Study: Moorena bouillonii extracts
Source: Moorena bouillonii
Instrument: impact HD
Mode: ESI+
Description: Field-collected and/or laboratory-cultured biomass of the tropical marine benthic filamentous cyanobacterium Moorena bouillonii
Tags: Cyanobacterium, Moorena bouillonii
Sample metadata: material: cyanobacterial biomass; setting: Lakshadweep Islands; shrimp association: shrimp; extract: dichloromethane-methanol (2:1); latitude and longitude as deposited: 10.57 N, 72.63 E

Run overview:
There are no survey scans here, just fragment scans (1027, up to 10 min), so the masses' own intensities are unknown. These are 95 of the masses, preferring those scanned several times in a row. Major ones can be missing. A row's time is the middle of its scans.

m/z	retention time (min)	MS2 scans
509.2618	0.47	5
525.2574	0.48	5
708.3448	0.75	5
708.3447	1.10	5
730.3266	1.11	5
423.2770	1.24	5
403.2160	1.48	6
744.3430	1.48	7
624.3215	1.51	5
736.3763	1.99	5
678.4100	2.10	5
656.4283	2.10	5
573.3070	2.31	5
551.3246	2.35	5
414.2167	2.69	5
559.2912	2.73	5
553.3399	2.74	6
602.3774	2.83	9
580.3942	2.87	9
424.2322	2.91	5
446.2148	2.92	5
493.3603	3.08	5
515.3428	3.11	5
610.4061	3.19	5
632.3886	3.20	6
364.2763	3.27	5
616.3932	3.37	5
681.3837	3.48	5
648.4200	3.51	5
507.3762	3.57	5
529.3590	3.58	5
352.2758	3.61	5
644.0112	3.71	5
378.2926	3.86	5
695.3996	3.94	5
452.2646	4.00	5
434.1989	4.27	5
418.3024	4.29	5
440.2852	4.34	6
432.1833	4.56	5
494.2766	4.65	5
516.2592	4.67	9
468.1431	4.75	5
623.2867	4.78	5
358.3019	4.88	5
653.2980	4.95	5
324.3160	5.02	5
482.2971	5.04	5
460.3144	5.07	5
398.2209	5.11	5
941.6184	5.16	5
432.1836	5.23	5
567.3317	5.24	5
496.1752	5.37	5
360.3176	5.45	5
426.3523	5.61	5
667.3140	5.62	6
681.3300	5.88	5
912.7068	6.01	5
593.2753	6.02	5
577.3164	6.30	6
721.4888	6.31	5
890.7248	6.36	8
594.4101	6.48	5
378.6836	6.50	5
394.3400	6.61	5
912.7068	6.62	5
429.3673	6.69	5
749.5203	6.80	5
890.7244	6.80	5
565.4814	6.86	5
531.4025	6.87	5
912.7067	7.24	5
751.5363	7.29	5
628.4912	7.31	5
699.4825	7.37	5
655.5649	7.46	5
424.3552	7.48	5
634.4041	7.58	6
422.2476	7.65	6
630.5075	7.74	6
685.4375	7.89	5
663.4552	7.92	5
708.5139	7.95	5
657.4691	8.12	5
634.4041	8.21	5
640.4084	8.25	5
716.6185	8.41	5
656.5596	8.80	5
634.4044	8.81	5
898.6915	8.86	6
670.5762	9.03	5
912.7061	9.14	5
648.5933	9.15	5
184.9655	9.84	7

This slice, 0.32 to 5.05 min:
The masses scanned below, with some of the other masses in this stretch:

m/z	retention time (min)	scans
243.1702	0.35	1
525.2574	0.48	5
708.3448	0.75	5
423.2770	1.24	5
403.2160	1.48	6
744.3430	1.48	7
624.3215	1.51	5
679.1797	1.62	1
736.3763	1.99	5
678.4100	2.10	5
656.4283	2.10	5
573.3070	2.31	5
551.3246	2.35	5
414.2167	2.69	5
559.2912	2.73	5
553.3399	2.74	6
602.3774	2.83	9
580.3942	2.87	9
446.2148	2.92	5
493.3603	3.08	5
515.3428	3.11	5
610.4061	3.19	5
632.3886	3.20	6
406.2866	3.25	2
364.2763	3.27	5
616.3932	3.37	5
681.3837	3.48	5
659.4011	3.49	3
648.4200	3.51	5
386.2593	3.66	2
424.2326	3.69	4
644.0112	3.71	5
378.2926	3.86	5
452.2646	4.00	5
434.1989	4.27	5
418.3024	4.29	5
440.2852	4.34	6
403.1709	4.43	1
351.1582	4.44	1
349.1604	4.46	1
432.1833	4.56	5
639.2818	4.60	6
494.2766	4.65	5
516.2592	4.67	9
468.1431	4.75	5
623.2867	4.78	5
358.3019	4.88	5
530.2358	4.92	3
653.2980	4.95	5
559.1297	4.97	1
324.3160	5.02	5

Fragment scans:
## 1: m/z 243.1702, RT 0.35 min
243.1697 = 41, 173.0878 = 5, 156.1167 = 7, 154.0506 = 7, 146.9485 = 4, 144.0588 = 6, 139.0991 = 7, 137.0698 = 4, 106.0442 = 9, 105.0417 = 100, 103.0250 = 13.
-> Formula candidates: C12H23N2O3+, score 0.12.

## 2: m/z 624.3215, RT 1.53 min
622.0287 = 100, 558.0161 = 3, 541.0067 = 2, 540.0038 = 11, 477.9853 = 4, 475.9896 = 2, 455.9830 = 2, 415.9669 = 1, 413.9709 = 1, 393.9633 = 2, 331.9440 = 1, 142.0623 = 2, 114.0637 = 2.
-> Tentative composition C28H50NO14+. This spectrum alone may not be enough to confirm it. Some main peaks are unassigned, so the spectrum may be mixed.

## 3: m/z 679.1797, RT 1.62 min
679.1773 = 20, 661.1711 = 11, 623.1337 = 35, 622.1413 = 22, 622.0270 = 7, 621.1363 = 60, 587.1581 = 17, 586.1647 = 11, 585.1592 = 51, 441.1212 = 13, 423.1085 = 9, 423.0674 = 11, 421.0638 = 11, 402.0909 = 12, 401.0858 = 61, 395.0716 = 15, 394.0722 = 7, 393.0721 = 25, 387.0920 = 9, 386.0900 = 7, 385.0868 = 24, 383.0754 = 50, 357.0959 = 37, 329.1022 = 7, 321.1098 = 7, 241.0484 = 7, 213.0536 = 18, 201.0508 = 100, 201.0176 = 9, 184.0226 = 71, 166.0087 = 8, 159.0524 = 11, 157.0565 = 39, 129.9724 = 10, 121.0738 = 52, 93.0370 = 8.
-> Ion C31H27F3N8O5P+; neutral C31H26F3N8O5P, RDBE 22; structure open.
Fragment ions:
679.1773 C31H27F3N8O5P+ precursor
621.1363 C28H21F3N8O4P+ (C3H6O lost)

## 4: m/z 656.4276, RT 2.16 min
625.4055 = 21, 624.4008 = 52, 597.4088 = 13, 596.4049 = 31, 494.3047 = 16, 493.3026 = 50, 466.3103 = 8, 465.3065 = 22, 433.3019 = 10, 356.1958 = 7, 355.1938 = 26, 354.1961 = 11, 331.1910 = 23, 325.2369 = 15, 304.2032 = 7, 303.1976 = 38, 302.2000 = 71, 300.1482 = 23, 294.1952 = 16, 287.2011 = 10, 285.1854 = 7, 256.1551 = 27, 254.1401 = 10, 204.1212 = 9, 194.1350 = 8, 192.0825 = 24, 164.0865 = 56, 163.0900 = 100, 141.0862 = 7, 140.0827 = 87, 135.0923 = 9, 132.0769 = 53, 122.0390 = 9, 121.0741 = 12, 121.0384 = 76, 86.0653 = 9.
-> Precursor loses CH4O to 624.4008, C2H4O2 to 596.4049.

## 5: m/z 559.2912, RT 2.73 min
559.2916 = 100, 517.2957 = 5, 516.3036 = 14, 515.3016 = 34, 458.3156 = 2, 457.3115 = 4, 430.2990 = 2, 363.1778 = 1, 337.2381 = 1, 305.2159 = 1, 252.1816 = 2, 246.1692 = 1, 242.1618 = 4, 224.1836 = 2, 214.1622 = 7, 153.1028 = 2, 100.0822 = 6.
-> Precursor loses CO2 to 515.3016. Small ions: 153.1028 C8H13N2O+.

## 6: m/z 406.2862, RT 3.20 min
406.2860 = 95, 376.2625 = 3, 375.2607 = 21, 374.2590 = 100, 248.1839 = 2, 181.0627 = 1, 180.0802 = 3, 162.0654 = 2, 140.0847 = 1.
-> [M+H]+ of C26H35N3O; a weak lead is CCCC1CCCCCCCc2cc1c(CC=C1N=C(c3ccc[nH]3)C=C1OC)[nH]2 or something close to it.
Fragment ions:
406.2860 C26H36N3O+ precursor
374.2590 C25H32N3+ (CH4O lost)

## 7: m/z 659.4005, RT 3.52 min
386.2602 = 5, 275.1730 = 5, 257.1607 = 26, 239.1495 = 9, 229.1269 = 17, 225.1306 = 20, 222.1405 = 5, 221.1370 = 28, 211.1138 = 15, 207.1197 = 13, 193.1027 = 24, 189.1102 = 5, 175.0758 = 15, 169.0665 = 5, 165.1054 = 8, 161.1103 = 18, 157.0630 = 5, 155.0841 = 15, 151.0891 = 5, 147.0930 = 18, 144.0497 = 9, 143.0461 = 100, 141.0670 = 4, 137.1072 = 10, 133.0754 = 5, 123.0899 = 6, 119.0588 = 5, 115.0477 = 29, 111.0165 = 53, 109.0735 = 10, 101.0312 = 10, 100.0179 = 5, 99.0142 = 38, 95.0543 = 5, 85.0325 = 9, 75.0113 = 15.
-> Small ions: 137.1072 C8H13N2+, 133.0754 C8H9N2+.

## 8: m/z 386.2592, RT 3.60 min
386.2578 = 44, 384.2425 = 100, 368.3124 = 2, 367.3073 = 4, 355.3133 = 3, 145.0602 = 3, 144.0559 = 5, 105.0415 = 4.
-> Formula candidates: C26H32N3+, score 0.12.

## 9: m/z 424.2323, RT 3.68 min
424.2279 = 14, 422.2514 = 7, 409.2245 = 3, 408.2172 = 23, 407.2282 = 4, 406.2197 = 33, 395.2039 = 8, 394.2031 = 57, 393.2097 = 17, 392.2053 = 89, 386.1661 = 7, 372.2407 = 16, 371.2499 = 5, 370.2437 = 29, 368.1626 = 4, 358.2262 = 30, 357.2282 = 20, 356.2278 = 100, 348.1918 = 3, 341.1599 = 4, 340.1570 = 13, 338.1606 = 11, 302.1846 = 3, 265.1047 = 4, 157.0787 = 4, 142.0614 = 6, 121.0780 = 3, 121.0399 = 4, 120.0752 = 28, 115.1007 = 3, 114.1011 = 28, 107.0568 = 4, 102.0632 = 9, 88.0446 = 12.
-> Precursor loses CH4O to 392.2053. Small ions: 142.0614 C5H8N3O2+.

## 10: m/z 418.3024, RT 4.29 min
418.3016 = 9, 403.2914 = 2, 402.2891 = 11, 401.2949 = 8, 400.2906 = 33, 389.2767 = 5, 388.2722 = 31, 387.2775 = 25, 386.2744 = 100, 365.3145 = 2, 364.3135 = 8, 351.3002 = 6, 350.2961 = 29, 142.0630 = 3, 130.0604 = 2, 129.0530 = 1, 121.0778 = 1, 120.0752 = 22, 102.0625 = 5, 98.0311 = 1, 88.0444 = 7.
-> Precursor loses H2O to 400.2906, CH4O to 386.2744.

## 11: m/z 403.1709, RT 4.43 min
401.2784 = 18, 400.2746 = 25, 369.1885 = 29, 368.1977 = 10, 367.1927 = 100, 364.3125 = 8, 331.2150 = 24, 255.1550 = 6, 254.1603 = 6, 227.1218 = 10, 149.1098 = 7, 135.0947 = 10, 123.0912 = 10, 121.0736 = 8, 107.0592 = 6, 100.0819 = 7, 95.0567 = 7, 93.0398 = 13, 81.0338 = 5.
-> Precursor loses HCl to 367.1927. Small ions: 123.0912 C7H11N2+, 81.0338 C5H5O+.

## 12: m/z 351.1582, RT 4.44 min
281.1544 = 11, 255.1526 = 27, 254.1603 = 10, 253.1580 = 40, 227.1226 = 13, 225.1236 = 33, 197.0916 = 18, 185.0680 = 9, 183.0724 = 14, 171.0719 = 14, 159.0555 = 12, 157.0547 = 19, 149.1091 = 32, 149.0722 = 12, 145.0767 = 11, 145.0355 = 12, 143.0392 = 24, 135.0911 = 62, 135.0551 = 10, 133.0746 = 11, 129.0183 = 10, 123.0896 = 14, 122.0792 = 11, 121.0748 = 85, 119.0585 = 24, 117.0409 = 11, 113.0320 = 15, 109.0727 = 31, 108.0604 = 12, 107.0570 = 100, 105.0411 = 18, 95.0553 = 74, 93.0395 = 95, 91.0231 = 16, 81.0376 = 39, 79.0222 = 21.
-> Small ions: 135.0911 C8H11N2+, 129.0183 C5H5O4+.

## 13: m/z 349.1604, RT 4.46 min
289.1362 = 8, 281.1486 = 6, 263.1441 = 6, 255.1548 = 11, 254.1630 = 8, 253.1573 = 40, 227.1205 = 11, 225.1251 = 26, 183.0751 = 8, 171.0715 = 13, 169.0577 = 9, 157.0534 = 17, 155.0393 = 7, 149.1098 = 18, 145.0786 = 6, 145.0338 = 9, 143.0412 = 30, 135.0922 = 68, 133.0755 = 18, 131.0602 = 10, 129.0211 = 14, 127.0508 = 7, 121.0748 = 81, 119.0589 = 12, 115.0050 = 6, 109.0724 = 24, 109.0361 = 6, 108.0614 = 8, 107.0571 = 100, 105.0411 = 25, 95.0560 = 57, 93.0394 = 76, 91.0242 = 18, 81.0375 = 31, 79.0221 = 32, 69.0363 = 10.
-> Small ions: 135.0922 C8H11N2+, 133.0755 C8H9N2+, 131.0602 C8H7N2+, 127.0508 C5H7N2O2+.

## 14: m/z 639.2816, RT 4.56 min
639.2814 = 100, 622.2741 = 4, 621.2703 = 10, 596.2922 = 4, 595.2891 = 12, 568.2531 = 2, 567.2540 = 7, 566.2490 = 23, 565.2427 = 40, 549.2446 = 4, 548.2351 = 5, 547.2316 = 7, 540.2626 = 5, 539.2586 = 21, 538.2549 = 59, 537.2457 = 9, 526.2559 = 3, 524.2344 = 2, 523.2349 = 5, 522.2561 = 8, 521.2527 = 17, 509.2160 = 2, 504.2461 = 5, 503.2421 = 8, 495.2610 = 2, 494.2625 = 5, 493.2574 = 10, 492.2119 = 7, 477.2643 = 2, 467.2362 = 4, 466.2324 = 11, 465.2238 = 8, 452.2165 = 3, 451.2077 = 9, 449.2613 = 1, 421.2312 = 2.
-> Precursor loses H2O to 621.2703, CO2 to 595.2891.

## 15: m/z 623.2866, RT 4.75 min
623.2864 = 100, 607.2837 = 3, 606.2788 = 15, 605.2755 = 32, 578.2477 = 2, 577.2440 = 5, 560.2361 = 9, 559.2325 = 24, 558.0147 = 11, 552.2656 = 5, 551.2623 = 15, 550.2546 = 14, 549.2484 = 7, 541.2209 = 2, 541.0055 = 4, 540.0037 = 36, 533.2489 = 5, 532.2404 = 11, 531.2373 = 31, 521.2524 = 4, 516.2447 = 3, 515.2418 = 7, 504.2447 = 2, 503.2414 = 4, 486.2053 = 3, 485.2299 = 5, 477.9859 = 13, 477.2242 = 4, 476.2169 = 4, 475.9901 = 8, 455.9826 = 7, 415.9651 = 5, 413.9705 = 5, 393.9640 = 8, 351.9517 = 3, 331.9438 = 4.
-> Precursor loses H2O to 605.2755, C2H6O to 577.2440.

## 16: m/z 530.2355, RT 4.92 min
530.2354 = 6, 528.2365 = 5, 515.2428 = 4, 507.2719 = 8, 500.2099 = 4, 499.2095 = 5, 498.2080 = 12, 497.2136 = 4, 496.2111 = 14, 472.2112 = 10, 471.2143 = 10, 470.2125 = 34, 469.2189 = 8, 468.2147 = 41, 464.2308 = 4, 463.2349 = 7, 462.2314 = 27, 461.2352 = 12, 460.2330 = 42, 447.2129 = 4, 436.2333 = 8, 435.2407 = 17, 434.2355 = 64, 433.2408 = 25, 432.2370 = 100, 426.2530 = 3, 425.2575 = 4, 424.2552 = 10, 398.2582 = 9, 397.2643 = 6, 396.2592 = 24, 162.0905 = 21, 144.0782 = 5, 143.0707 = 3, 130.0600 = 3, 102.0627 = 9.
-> Precursor loses CH4O to 498.2080, C2H4O2 to 470.2125.

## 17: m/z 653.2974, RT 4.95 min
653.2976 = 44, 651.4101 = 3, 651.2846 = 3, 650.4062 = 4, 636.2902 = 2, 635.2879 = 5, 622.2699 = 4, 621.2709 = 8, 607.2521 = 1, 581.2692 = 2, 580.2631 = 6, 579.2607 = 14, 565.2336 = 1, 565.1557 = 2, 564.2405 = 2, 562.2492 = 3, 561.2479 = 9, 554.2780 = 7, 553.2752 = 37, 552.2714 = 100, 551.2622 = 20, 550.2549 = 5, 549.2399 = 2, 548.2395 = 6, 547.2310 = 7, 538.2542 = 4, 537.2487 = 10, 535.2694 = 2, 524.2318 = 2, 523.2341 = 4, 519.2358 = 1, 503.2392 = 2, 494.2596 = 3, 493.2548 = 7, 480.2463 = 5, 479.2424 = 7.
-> Likely formula C37H40N4O7 ([M+H]+, ion C37H41N4O7+).

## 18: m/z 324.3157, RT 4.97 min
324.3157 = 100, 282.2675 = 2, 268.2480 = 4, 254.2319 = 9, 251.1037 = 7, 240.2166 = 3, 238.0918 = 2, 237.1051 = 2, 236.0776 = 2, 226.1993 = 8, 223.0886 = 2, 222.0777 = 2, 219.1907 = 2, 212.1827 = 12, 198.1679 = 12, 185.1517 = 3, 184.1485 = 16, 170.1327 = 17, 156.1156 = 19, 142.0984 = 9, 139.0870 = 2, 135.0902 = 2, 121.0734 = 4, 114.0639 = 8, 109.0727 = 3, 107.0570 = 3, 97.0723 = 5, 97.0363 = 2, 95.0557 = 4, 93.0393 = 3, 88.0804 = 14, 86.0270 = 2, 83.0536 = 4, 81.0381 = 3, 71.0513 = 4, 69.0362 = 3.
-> Unknown.

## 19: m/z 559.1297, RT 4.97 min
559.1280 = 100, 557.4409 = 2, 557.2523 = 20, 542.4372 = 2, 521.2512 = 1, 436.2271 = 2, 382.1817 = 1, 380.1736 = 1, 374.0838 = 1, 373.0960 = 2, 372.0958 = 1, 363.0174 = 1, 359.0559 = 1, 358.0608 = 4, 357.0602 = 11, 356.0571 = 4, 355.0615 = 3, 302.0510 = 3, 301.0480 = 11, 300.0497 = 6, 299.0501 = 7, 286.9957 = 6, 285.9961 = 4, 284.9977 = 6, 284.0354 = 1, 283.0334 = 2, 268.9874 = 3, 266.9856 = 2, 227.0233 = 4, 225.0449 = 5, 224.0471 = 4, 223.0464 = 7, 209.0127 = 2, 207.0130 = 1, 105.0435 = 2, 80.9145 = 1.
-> Tentative composition C26H25ClN6NaO3S+. This scan alone may not settle the call.
Fragment ions:
559.1280 C26H25ClN6NaO3S+ precursor
380.1736 C23H23N3NaO+
223.0464 C6H9ClN6Na+
Ranked candidates for C26H25ClN6O3S [M+Na]+:
N#CCCN(C1CCCC1)S(=O)(=O)c1ccc(Nc2ncc3c(n2)-c2ccc(Cl)cc2NC(=O)C3)cc1 (8%)
[C-]#[N+]CCN(C1CCCC1)S(=O)(=O)c1ccc(Nc2ncc3c(n2)-c2ccc(Cl)cc2NC(=O)C3)cc1 (3%)
not listed (89%)

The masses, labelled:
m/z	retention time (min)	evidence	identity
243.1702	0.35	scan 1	unknown
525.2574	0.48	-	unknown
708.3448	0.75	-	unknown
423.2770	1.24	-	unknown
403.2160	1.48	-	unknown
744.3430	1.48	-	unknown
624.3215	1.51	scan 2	tentatively C28H50NO14+ (the spectrum may be mixed)
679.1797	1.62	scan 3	C31H27F3N8O5P+
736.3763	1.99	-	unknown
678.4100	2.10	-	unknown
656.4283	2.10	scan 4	unknown
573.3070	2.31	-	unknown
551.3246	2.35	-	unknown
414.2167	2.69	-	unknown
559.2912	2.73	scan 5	unknown
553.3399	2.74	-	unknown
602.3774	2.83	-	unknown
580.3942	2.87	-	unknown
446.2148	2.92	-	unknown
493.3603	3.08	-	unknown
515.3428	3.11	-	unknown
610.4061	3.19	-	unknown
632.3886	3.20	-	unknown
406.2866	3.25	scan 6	tentatively CCCC1CCCCCCCc2cc1c(CC=C1N=C(c3ccc[nH]3)C=C1OC)[nH]2 or an isomer, C26H35N3O [M+H]+
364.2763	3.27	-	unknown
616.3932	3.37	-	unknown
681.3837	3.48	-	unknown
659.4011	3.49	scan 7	unknown
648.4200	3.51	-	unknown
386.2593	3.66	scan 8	unknown
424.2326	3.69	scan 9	unknown
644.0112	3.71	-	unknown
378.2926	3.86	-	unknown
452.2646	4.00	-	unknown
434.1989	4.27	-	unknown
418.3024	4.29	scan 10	unknown
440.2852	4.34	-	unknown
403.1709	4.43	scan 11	unknown
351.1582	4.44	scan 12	unknown
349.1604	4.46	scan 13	unknown
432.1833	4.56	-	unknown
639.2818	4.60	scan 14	unknown
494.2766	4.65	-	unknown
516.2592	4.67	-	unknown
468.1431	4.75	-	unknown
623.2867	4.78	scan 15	unknown
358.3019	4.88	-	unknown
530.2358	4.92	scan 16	unknown
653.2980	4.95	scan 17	probably C37H40N4O7 [M+H]+
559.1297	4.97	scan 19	tentatively C26H25ClN6NaO3S+
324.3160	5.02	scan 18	unknown